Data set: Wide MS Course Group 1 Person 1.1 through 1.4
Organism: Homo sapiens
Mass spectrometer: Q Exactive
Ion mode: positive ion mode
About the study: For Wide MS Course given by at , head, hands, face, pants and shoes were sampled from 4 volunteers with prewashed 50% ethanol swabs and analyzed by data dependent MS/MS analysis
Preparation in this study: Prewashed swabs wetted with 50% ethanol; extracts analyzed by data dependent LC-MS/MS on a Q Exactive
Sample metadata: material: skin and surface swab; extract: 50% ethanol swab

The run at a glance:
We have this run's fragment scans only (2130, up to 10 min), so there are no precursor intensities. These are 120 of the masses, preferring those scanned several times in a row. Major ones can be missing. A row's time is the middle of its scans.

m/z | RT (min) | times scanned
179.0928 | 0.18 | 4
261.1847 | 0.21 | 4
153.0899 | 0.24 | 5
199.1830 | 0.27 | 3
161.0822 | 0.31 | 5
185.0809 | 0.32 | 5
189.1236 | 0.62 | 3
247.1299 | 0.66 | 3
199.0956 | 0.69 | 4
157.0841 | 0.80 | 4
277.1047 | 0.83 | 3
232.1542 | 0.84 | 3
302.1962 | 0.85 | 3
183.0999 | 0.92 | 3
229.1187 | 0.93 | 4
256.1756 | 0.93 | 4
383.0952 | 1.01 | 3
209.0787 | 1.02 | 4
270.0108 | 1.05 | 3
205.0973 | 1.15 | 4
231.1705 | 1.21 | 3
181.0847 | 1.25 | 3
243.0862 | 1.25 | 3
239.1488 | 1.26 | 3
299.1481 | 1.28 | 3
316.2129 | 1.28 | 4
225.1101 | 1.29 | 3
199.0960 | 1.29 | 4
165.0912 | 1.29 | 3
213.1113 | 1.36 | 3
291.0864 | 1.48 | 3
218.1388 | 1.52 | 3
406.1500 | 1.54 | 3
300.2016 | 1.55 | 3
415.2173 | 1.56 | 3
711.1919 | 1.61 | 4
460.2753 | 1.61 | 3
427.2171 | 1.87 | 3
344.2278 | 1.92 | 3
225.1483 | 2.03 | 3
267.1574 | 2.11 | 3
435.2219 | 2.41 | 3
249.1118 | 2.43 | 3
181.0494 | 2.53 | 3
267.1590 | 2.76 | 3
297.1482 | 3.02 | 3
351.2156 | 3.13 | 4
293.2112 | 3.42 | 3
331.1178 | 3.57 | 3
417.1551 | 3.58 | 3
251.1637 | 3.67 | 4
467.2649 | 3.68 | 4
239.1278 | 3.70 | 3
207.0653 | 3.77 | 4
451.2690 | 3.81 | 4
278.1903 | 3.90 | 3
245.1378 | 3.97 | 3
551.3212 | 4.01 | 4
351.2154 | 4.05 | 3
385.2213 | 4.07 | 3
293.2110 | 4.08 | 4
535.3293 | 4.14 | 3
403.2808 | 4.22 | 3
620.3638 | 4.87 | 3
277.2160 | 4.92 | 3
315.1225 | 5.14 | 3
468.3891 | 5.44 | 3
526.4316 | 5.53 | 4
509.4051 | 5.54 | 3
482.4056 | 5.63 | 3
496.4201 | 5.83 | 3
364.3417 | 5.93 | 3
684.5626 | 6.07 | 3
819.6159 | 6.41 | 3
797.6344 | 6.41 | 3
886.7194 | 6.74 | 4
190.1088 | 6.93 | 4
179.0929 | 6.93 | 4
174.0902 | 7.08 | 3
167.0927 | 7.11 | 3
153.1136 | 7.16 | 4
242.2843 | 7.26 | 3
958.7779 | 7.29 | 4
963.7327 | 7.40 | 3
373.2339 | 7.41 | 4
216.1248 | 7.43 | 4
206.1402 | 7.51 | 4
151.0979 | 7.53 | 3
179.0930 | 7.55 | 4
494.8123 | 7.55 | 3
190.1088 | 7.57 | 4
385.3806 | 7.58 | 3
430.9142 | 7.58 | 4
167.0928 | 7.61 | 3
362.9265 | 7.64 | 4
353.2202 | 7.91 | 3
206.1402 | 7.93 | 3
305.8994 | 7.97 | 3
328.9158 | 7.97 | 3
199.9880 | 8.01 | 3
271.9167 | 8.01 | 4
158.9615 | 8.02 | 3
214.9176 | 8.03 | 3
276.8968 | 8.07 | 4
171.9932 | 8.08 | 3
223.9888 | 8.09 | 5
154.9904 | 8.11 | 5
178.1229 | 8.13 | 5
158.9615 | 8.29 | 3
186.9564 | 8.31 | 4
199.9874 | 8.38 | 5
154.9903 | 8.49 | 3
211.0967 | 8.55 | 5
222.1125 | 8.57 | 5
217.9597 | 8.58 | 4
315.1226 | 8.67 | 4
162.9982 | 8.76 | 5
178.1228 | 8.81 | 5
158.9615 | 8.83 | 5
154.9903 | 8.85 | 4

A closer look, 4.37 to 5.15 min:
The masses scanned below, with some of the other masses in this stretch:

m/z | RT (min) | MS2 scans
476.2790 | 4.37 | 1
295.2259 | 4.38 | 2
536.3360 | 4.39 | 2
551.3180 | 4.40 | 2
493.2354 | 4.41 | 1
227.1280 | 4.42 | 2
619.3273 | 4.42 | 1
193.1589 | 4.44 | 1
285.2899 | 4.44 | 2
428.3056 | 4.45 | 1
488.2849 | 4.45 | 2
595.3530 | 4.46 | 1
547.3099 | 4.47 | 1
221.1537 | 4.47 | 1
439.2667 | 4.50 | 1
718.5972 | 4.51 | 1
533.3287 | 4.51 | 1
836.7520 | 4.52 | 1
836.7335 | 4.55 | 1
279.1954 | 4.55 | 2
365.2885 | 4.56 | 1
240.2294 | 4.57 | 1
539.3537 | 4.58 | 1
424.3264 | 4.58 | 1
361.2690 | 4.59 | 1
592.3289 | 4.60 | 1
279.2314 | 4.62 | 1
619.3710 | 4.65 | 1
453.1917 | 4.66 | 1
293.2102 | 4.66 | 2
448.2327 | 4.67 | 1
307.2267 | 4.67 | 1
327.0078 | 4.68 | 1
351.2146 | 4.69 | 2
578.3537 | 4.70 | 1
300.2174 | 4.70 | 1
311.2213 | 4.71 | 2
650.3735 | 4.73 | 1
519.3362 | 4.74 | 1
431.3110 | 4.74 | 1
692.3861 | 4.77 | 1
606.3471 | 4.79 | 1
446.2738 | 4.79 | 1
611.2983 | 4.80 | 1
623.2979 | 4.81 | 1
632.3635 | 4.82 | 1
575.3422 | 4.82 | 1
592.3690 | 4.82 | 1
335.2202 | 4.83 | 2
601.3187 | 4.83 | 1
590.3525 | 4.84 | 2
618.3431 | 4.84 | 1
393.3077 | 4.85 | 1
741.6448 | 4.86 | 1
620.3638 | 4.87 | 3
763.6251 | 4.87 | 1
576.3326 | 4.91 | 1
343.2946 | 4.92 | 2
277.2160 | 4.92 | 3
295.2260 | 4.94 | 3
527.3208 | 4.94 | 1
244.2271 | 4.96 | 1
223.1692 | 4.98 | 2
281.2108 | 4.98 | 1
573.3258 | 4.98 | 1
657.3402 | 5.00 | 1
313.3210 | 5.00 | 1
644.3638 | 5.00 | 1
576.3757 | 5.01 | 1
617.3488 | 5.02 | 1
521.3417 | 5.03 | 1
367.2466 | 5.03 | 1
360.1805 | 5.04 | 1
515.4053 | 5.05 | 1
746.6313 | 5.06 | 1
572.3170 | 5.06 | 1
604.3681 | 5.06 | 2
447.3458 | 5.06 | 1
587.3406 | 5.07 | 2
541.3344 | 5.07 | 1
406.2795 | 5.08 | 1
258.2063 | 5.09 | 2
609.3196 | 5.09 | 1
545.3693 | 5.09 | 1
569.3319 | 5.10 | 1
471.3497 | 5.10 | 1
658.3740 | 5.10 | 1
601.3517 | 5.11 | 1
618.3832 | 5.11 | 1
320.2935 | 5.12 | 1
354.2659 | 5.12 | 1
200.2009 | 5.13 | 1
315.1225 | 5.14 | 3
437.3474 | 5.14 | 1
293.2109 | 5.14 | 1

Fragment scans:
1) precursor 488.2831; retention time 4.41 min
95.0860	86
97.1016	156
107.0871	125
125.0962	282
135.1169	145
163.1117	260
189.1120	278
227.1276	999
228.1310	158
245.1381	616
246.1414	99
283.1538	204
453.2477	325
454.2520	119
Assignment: Neutral losses: H2O + NH3 to 453.2477. By mass alone: 135.1169 C10H15+, 125.0962 C8H13O+, 97.1016 C7H13+, 95.0860 C7H11+. No confident formula. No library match.

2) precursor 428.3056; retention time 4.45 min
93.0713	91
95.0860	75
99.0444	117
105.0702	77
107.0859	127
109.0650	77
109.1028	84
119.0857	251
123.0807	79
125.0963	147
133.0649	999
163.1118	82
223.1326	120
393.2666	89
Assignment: By mass alone: 163.1118 C11H15O+, 125.0963 C8H13O+, 123.0807 C8H11O+, 119.0857 C9H11+, 109.0650 C7H9O+, 107.0859 C8H11+, 105.0702 C8H9+, 99.0444 C5H7O2+, 95.0860 C7H11+. No confident formula. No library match.

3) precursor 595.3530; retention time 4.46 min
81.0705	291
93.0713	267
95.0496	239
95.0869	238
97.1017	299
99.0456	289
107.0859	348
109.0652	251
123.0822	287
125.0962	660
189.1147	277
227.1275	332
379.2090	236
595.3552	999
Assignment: By mass alone: 125.0962 C8H13O+, 109.0652 C7H9O+, 107.0859 C8H11+, 97.1017 C7H13+, 95.0496 C6H7O+, 81.0705 C6H9+. No confident formula. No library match.

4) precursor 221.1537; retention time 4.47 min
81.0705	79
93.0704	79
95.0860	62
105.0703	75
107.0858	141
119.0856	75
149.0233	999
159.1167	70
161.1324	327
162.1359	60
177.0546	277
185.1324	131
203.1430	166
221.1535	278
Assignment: Likely formula C14H20O2 ([M+H]+, ion C14H21O2+). Much of the strong signal is not assigned to this ion.

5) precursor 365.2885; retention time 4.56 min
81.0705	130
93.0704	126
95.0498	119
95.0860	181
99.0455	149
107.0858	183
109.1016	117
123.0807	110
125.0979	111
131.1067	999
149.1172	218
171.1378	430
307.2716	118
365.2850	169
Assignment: By mass alone: 149.1172 C7H17O3+, 131.1067 C7H15O2+, 123.0807 C8H11O+, 109.1016 C8H13+, 107.0858 C8H11+, 95.0860 C7H11+, 95.0498 C6H7O+, 93.0704 C7H9+, 81.0705 C6H9+. Formula candidates: C19H41O6+ 0.15. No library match.

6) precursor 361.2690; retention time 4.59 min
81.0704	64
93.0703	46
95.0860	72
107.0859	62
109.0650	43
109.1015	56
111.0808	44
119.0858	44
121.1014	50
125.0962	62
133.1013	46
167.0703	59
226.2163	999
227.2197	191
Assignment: By mass alone: 125.0962 C8H13O+, 109.1015 C8H13+, 107.0859 C8H11+, 95.0860 C7H11+, 81.0704 C6H9+. Formula candidates: C18H37N2O5+ 0.36. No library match.

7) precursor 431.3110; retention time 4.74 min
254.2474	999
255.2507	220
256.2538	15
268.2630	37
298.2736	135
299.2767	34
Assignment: Formula candidates: C22H43N2O6+ 0.46. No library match.

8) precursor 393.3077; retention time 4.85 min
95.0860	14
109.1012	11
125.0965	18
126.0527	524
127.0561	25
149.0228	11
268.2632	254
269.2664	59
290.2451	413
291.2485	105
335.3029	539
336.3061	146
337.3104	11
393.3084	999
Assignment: Likely Myristamidopropyl betaine, CCCCCCCCCCCCCC(=O)NCCC[N+](C)(C)CC(=O)[O-] or a close isomer (C21H42N2O3, [M+Na]+). (p = 0.72). Class: Carboxylic acids and derivatives.
Assigned peaks: m/z 393.3084 precursor; m/z 335.3029 C19H40N2NaO+ loss of C2H2O2; m/z 290.2451 C17H33NNaO+; m/z 268.2632 C17H34NO+; m/z 126.0527 C4H9NNaO2+

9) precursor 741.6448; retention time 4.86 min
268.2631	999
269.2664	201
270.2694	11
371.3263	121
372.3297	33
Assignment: Ion formula probably C42H85N4O6+. (p = 0.81).
Assigned peaks: m/z 371.3263 C21H43N2O3+; m/z 268.2631 C17H34NO+

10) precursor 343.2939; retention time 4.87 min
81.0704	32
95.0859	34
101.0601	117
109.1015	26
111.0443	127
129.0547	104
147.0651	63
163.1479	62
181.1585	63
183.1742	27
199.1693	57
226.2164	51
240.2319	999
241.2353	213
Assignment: Ion formula probably C19H39N2O3+. (p = 0.80).
Assigned peaks: m/z 240.2319 C15H30NO+; m/z 226.2164 C14H28NO+; m/z 199.1693 C12H23O2+; m/z 181.1585 C12H21O+; m/z 163.1479 C12H19+; m/z 129.0547 C6H9O3+; m/z 111.0443 C6H7O2+; m/z 101.0601 C5H9O2+

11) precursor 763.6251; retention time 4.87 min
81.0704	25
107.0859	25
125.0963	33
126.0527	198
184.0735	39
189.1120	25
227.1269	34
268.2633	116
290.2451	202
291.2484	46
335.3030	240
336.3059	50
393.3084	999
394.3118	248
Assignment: Appears at about the same time as scan 8, and the two masses fit one molecule, C21H42N2O3, as [M+Na]+ there and [2M+Na]+ here. So this ion is probably C42H84N4NaO6+.
Assigned peaks: m/z 268.2633 C17H34NO+; m/z 126.0527 C4H9NNaO2+

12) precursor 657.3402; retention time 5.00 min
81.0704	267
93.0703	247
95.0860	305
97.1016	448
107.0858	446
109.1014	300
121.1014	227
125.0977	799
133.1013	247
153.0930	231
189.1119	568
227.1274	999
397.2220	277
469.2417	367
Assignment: By mass alone: 133.1013 C10H13+, 121.1014 C9H13+, 109.1014 C8H13+, 107.0858 C8H11+, 97.1016 C7H13+, 95.0860 C7H11+, 93.0703 C7H9+, 81.0704 C6H9+. No confident formula. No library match.

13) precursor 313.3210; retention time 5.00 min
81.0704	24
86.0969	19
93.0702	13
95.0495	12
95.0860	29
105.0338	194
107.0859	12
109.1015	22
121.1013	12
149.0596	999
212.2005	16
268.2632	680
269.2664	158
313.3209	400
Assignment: Ion formula probably C19H41N2O+.

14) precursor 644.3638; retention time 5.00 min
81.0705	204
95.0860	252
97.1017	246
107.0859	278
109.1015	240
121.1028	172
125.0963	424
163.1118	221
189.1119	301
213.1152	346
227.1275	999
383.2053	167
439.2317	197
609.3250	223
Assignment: Formula candidates: C32H54NO12+ 0.66. The first would be C32H50O12 as [M+NH4]+. Assuming C32H54NO12+: assigned ions: 439.2317 C23H35O8+, 383.2053 C20H31O7+, 227.1275 C12H19O4+, 189.1119 C9H17O4+, 163.1118 C11H15O+, 125.0963 C8H13O+, 109.1015 C8H13+, 107.0859 C8H11+, 97.1017 C7H13+, 95.0860 C7H11+, 81.0705 C6H9+. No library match.

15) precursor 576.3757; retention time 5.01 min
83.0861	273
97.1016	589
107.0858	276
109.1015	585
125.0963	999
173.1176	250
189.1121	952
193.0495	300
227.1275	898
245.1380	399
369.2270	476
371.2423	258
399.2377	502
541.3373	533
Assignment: Ion formula probably C29H54NO10+.
Assigned peaks: m/z 541.3373 C29H49O9+ loss of H2O + NH3; m/z 399.2377 C21H35O7+; m/z 371.2423 C20H35O6+; m/z 369.2270 C20H33O6+; m/z 245.1380 C12H21O5+; m/z 227.1275 C12H19O4+; m/z 193.0495 C10H9O4+; m/z 189.1121 C9H17O4+; m/z 173.1176 C9H17O3+; m/z 125.0963 C8H13O+; m/z 109.1015 C8H13+; m/z 107.0858 C8H11+; m/z 97.1016 C7H13+; m/z 83.0861 C6H11+

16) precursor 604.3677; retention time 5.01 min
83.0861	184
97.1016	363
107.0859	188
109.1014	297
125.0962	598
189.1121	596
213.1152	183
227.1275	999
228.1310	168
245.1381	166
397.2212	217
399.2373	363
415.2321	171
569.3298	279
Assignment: Ion formula probably C30H54NO11+.
Assigned peaks: m/z 415.2321 C21H35O8+; m/z 399.2373 C21H35O7+; m/z 397.2212 C21H33O7+; m/z 245.1381 C12H21O5+; m/z 227.1275 C12H19O4+; m/z 213.1152 C14H15NO+•; m/z 189.1121 C9H17O4+; m/z 125.0962 C8H13O+; m/z 109.1014 C8H13+; m/z 107.0859 C8H11+; m/z 97.1016 C7H13+; m/z 83.0861 C6H11+

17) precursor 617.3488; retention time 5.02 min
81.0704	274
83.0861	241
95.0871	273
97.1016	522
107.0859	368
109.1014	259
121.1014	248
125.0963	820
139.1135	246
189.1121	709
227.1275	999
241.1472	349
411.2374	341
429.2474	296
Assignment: By mass alone: 125.0963 C8H13O+, 121.1014 C9H13+, 109.1014 C8H13+, 107.0859 C8H11+, 97.1016 C7H13+, 83.0861 C6H11+, 81.0704 C6H9+. No confident formula. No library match.

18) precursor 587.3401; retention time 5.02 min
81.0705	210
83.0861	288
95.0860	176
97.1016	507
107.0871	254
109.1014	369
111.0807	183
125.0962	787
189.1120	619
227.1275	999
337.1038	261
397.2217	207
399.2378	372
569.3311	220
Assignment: Ion formula probably C30H51O11+.
Assigned peaks: m/z 569.3311 C30H49O10+ loss of H2O; m/z 399.2378 C21H35O7+; m/z 397.2217 C21H33O7+; m/z 227.1275 C12H19O4+; m/z 189.1120 C9H17O4+; m/z 125.0962 C8H13O+; m/z 111.0807 C7H11O+; m/z 109.1014 C8H13+; m/z 97.1016 C7H13+; m/z 95.0860 C7H11+; m/z 83.0861 C6H11+; m/z 81.0705 C6H9+

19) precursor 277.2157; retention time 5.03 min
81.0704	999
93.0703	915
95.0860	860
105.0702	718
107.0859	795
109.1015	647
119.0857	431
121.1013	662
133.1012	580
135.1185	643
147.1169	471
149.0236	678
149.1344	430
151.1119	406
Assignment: By mass alone: 151.1119 C10H15O+, 147.1169 C11H15+, 133.1012 C10H13+, 121.1013 C9H13+, 119.0857 C9H11+, 109.1015 C8H13+, 107.0859 C8H11+, 105.0702 C8H9+, 95.0860 C7H11+, 93.0703 C7H9+, 81.0704 C6H9+. Formula candidates: C18H29O2+ 0.47. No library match.

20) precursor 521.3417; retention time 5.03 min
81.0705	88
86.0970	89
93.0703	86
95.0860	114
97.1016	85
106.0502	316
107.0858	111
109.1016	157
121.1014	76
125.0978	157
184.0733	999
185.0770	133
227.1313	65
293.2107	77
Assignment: Tentatively the lipid LPC 18:2 (C26H50NO7P, [M+H]+). What was isolated is the M+1 isotope of that ion. (p = 0.67)

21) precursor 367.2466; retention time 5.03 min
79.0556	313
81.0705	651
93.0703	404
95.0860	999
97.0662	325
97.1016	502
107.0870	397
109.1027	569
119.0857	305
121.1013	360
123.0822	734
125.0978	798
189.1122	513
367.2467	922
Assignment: Ion formula probably C21H35O5+.

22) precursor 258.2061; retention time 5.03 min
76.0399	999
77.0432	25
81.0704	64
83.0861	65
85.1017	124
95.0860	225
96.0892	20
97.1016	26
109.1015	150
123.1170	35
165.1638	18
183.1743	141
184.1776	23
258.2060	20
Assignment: [M+H]+ of C14H27NO3. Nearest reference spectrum N-Lauroylglycine, CCCCCCCCCCCC(=O)NCC(=O)O; the fit is partial, so an isomer is as likely. Branching and double-bond position are not determined by this spectrum. Class: Organic acids and derivatives / Carboxylic acids and derivatives.
Assigned peaks: m/z 258.2060 precursor; m/z 183.1743 C12H23O+ loss of C2H5NO2; m/z 165.1638 C12H21+ loss of C2H7NO3; m/z 123.1170 C9H15+; m/z 109.1015 C8H13+; m/z 97.1016 C7H13+; m/z 95.0860 C7H11+; m/z 85.1017 C6H13+; m/z 83.0861 C6H11+; m/z 81.0704 C6H9+; m/z 76.0399 C2H6NO2+

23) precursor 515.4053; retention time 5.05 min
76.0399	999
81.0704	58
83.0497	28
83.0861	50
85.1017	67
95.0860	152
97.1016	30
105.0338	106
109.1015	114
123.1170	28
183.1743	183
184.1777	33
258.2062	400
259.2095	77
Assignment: Comes out with scan 22, and together they fit one molecule, C14H27NO3, as [M+H]+ there and [2M+H]+ here. So this ion is probably C28H55N2O6+.
Assigned peaks: m/z 258.2062 C14H28NO3+; m/z 183.1743 C12H23O+; m/z 109.1015 C8H13+; m/z 105.0338 C7H5O+; m/z 95.0860 C7H11+; m/z 85.1017 C6H13+; m/z 83.0861 C6H11+; m/z 81.0704 C6H9+; m/z 76.0399 C2H6NO2+

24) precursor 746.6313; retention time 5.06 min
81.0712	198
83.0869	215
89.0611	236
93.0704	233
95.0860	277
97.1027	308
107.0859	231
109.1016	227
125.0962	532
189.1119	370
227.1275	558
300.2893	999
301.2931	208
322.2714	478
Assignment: By mass alone: 125.0962 C8H13O+, 109.1016 C8H13+, 107.0859 C8H11+, 95.0860 C7H11+, 93.0704 C7H9+. No confident formula. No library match.

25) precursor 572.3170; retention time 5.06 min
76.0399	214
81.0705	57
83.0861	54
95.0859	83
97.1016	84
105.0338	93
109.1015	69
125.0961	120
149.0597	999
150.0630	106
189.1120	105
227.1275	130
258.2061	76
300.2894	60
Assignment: By mass alone: 125.0961 C8H13O+, 109.1015 C8H13+, 97.1016 C7H13+, 95.0859 C7H11+, 83.0861 C6H11+, 81.0705 C6H9+, 76.0399 C2H6NO2+. No confident formula. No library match.

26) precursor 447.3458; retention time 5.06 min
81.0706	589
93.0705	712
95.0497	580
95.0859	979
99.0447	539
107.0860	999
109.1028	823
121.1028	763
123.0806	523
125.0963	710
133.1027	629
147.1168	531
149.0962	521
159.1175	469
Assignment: By mass alone: 159.1175 C12H15+, 149.0962 C10H13O+, 147.1168 C11H15+, 125.0963 C8H13O+, 123.0806 C8H11O+, 107.0860 C8H11+, 99.0447 C5H7O2+, 95.0859 C7H11+, 95.0497 C6H7O+, 93.0705 C7H9+, 81.0706 C6H9+. No confident formula. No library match.

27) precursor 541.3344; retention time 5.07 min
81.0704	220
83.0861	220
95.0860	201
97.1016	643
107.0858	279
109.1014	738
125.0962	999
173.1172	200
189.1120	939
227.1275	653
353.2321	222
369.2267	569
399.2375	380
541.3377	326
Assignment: By mass alone: 125.0962 C8H13O+, 109.1014 C8H13+, 107.0858 C8H11+, 97.1016 C7H13+, 95.0860 C7H11+, 83.0861 C6H11+, 81.0704 C6H9+. Formula candidates: C27H50NaO9+ 0.49. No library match.

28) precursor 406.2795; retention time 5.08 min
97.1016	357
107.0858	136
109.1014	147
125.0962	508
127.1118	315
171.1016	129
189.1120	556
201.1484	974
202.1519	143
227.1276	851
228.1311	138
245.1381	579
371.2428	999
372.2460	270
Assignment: Ion formula probably C20H40NO7+.
Assigned peaks: m/z 371.2428 C20H35O6+ loss of H2O + NH3; m/z 245.1381 C12H21O5+; m/z 201.1484 C11H21O3+; m/z 189.1120 C9H17O4+; m/z 171.1016 C9H15O3+; m/z 127.1118 C8H15O+; m/z 125.0962 C8H13O+; m/z 109.1014 C8H13+; m/z 107.0858 C8H11+; m/z 97.1016 C7H13+

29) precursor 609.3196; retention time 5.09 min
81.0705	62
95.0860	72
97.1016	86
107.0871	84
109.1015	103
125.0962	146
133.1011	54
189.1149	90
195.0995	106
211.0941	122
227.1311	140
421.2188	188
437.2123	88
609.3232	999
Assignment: By mass alone: 133.1011 C10H13+, 125.0962 C8H13O+, 109.1015 C8H13+, 97.1016 C7H13+, 95.0860 C7H11+, 81.0705 C6H9+. No confident formula. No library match.

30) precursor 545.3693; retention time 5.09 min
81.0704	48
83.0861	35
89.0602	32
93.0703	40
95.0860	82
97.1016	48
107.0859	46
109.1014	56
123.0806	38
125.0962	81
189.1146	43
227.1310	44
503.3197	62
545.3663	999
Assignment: By mass alone: 125.0962 C8H13O+, 123.0806 C8H11O+, 109.1014 C8H13+, 107.0859 C8H11+, 97.1016 C7H13+, 95.0860 C7H11+, 93.0703 C7H9+, 89.0602 C4H9O2+, 83.0861 C6H11+, 81.0704 C6H9+. Possible markers: 89.0602 (polyethylene glycol unit). No confident formula. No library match.

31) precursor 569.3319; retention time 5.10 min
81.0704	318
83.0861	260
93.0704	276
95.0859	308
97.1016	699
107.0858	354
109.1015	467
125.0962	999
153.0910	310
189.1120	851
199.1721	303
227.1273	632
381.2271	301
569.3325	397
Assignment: Formula candidates: C30H49O10+ 0.78. Assuming C30H49O10+: peaks explained: 381.2271 C21H33O6+, 227.1273 C12H19O4+, 189.1120 C9H17O4+, 153.0910 C9H13O2+, 125.0962 C8H13O+, 109.1015 C8H13+, 107.0858 C8H11+, 97.1016 C7H13+, 95.0859 C7H11+, 93.0704 C7H9+, 83.0861 C6H11+, 81.0704 C6H9+. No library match.

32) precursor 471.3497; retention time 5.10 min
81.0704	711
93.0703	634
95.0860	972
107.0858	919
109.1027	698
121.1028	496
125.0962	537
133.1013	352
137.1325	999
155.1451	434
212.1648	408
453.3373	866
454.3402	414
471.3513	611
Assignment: By mass alone: 137.1325 C10H17+, 133.1013 C10H13+, 125.0962 C8H13O+, 107.0858 C8H11+, 95.0860 C7H11+, 93.0703 C7H9+, 81.0704 C6H9+. No confident formula. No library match.

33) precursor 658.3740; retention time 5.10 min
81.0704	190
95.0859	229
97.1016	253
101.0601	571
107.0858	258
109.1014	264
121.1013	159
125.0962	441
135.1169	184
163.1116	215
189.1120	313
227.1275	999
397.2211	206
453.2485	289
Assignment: By mass alone: 135.1169 C10H15+, 125.0962 C8H13O+, 121.1013 C9H13+, 109.1014 C8H13+, 107.0858 C8H11+, 101.0601 C5H9O2+, 97.1016 C7H13+, 95.0859 C7H11+, 81.0704 C6H9+. Formula candidates: C40H52NO7+ 0.41. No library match.

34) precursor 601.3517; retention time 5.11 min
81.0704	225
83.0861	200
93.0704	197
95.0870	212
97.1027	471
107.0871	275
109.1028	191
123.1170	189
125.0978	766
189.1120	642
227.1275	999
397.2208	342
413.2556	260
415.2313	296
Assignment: By mass alone: 123.1170 C9H15+, 93.0704 C7H9+, 83.0861 C6H11+, 81.0704 C6H9+. No confident formula. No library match.

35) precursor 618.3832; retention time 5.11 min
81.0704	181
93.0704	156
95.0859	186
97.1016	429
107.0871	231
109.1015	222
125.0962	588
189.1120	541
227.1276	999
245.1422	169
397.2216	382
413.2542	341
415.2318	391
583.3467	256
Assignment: Ion formula probably C31H56NO11+.
Assigned peaks: m/z 583.3467 C31H51O10+ loss of H2O + NH3; m/z 415.2318 C21H35O8+; m/z 413.2542 C22H37O7+; m/z 397.2216 C21H33O7+; m/z 245.1422 C15H19NO2+•; m/z 227.1276 C12H19O4+; m/z 189.1120 C9H17O4+; m/z 125.0962 C8H13O+; m/z 109.1015 C8H13+; m/z 97.1016 C7H13+; m/z 95.0859 C7H11+; m/z 93.0704 C7H9+; m/z 81.0704 C6H9+

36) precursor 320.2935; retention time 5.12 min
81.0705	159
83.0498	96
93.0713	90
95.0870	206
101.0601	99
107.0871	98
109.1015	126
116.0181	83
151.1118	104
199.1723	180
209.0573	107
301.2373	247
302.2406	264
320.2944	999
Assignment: Ion formula probably C19H39NNaO+. Another ion of the same compound would help confirm this.

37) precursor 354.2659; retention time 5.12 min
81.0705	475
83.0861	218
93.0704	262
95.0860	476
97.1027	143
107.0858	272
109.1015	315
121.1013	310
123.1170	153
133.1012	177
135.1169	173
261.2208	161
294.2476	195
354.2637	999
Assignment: The ion is C20H36NO4+. (p = 0.98).
Assigned peaks: m/z 354.2637 precursor; m/z 261.2208 C18H29O+ loss of C2H7NO3; m/z 135.1169 C10H15+; m/z 133.1012 C10H13+; m/z 123.1170 C9H15+; m/z 121.1013 C9H13+; m/z 109.1015 C8H13+; m/z 107.0858 C8H11+; m/z 95.0860 C7H11+; m/z 93.0704 C7H9+; m/z 83.0861 C6H11+; m/z 81.0705 C6H9+

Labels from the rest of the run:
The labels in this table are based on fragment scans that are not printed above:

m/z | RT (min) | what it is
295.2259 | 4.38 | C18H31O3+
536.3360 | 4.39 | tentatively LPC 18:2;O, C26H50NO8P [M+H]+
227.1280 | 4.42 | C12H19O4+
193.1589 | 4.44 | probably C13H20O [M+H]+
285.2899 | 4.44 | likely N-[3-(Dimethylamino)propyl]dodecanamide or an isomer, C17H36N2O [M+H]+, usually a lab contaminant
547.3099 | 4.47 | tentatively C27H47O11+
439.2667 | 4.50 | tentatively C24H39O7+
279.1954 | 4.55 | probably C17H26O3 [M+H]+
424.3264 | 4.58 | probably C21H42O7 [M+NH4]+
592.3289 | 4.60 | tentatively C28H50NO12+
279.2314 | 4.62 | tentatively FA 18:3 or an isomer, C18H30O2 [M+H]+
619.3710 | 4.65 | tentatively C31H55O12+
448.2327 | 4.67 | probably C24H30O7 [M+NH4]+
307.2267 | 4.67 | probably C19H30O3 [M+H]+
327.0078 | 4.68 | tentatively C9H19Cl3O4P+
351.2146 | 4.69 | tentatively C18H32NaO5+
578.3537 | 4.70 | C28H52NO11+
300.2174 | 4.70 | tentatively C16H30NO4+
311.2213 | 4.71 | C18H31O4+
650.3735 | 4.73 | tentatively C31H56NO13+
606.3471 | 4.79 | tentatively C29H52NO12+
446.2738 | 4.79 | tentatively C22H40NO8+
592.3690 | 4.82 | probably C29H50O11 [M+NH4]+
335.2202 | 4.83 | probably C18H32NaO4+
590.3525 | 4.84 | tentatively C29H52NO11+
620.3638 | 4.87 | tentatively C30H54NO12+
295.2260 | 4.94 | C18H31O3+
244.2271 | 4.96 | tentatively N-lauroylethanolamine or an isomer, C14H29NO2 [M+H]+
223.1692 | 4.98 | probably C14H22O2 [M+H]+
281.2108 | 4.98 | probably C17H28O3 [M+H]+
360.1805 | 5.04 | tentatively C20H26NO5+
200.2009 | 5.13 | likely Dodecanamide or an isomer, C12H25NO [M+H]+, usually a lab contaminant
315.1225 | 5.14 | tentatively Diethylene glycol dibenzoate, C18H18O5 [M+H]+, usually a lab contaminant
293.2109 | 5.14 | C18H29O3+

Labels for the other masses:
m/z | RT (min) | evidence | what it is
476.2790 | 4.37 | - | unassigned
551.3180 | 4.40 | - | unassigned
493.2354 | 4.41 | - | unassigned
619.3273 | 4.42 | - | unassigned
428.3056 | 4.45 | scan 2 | unassigned
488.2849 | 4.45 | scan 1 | unassigned
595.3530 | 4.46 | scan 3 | unassigned
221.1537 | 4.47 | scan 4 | probably C14H20O2 [M+H]+ (the spectrum may be mixed)
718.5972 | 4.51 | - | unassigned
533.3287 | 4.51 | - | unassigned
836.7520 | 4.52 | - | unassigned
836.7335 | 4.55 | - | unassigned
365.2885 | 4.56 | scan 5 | unassigned
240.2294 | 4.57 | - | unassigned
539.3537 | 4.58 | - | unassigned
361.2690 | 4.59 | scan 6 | unassigned
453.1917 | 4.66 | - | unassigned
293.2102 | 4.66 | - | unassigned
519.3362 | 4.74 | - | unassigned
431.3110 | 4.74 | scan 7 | unassigned
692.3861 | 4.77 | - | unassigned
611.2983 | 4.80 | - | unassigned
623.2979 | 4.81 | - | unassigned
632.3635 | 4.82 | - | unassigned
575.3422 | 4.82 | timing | probably [M+H]+ of the molecule that gives 592.3690 (C29H50O11)
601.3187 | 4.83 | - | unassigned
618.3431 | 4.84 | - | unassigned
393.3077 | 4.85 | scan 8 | likely Myristamidopropyl betaine or an isomer, C21H42N2O3 [M+Na]+, usually a lab contaminant
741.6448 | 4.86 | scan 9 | tentatively C42H85N4O6+
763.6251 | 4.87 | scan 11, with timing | probably [2M+Na]+ of the molecule that gives 393.3077 (likely Myristamidopropyl betaine or an isomer), usually a lab contaminant
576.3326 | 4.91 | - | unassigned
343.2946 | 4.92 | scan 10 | tentatively C19H39N2O3+
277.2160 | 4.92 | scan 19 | unassigned
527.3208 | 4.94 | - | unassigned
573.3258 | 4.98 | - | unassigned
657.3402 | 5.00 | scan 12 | unassigned
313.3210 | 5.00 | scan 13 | tentatively C19H41N2O+
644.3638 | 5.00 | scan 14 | unassigned
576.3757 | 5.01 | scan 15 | tentatively C29H54NO10+
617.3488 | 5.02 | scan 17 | unassigned
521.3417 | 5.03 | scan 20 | perhaps an isotope peak of C26H51NO7P+
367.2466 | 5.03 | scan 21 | tentatively C21H35O5+
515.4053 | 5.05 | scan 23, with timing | probably [2M+H]+ of the molecule that gives 258.2063 (tentatively N-Lauroylglycine or an isomer)
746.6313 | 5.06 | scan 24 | unassigned
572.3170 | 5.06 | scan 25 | unassigned
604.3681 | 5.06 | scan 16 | tentatively C30H54NO11+
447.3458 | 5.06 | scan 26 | unassigned
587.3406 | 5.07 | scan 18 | tentatively C30H51O11+
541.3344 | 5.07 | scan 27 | unassigned
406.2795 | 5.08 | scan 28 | tentatively C20H40NO7+
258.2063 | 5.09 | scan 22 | tentatively N-Lauroylglycine or an isomer, C14H27NO3 [M+H]+
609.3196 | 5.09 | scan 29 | unassigned
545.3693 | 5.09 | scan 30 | unassigned
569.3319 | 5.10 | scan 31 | unassigned
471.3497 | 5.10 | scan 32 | unassigned
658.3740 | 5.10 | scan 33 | unassigned
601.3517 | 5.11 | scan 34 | unassigned
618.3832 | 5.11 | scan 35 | tentatively C31H56NO11+
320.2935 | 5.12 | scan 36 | tentatively C19H39NNaO+
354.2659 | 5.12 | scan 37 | C20H36NO4+
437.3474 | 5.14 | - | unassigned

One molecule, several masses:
- At 4.82 min, 2 masses probably come from one molecule, C29H50O11: 592.3690 [M+NH4]+ and 575.3422 [M+H]+.
- At 4.85 min, 2 masses probably come from one molecule, likely Myristamidopropyl betaine or an isomer (C21H42N2O3), usually a lab contaminant: 393.3077 [M+Na]+ and 763.6251 [2M+Na]+.
- At 5.09 min, 2 masses probably come from one molecule, tentatively N-Lauroylglycine or an isomer (C14H27NO3): 258.2063 [M+H]+ and 515.4053 [2M+H]+.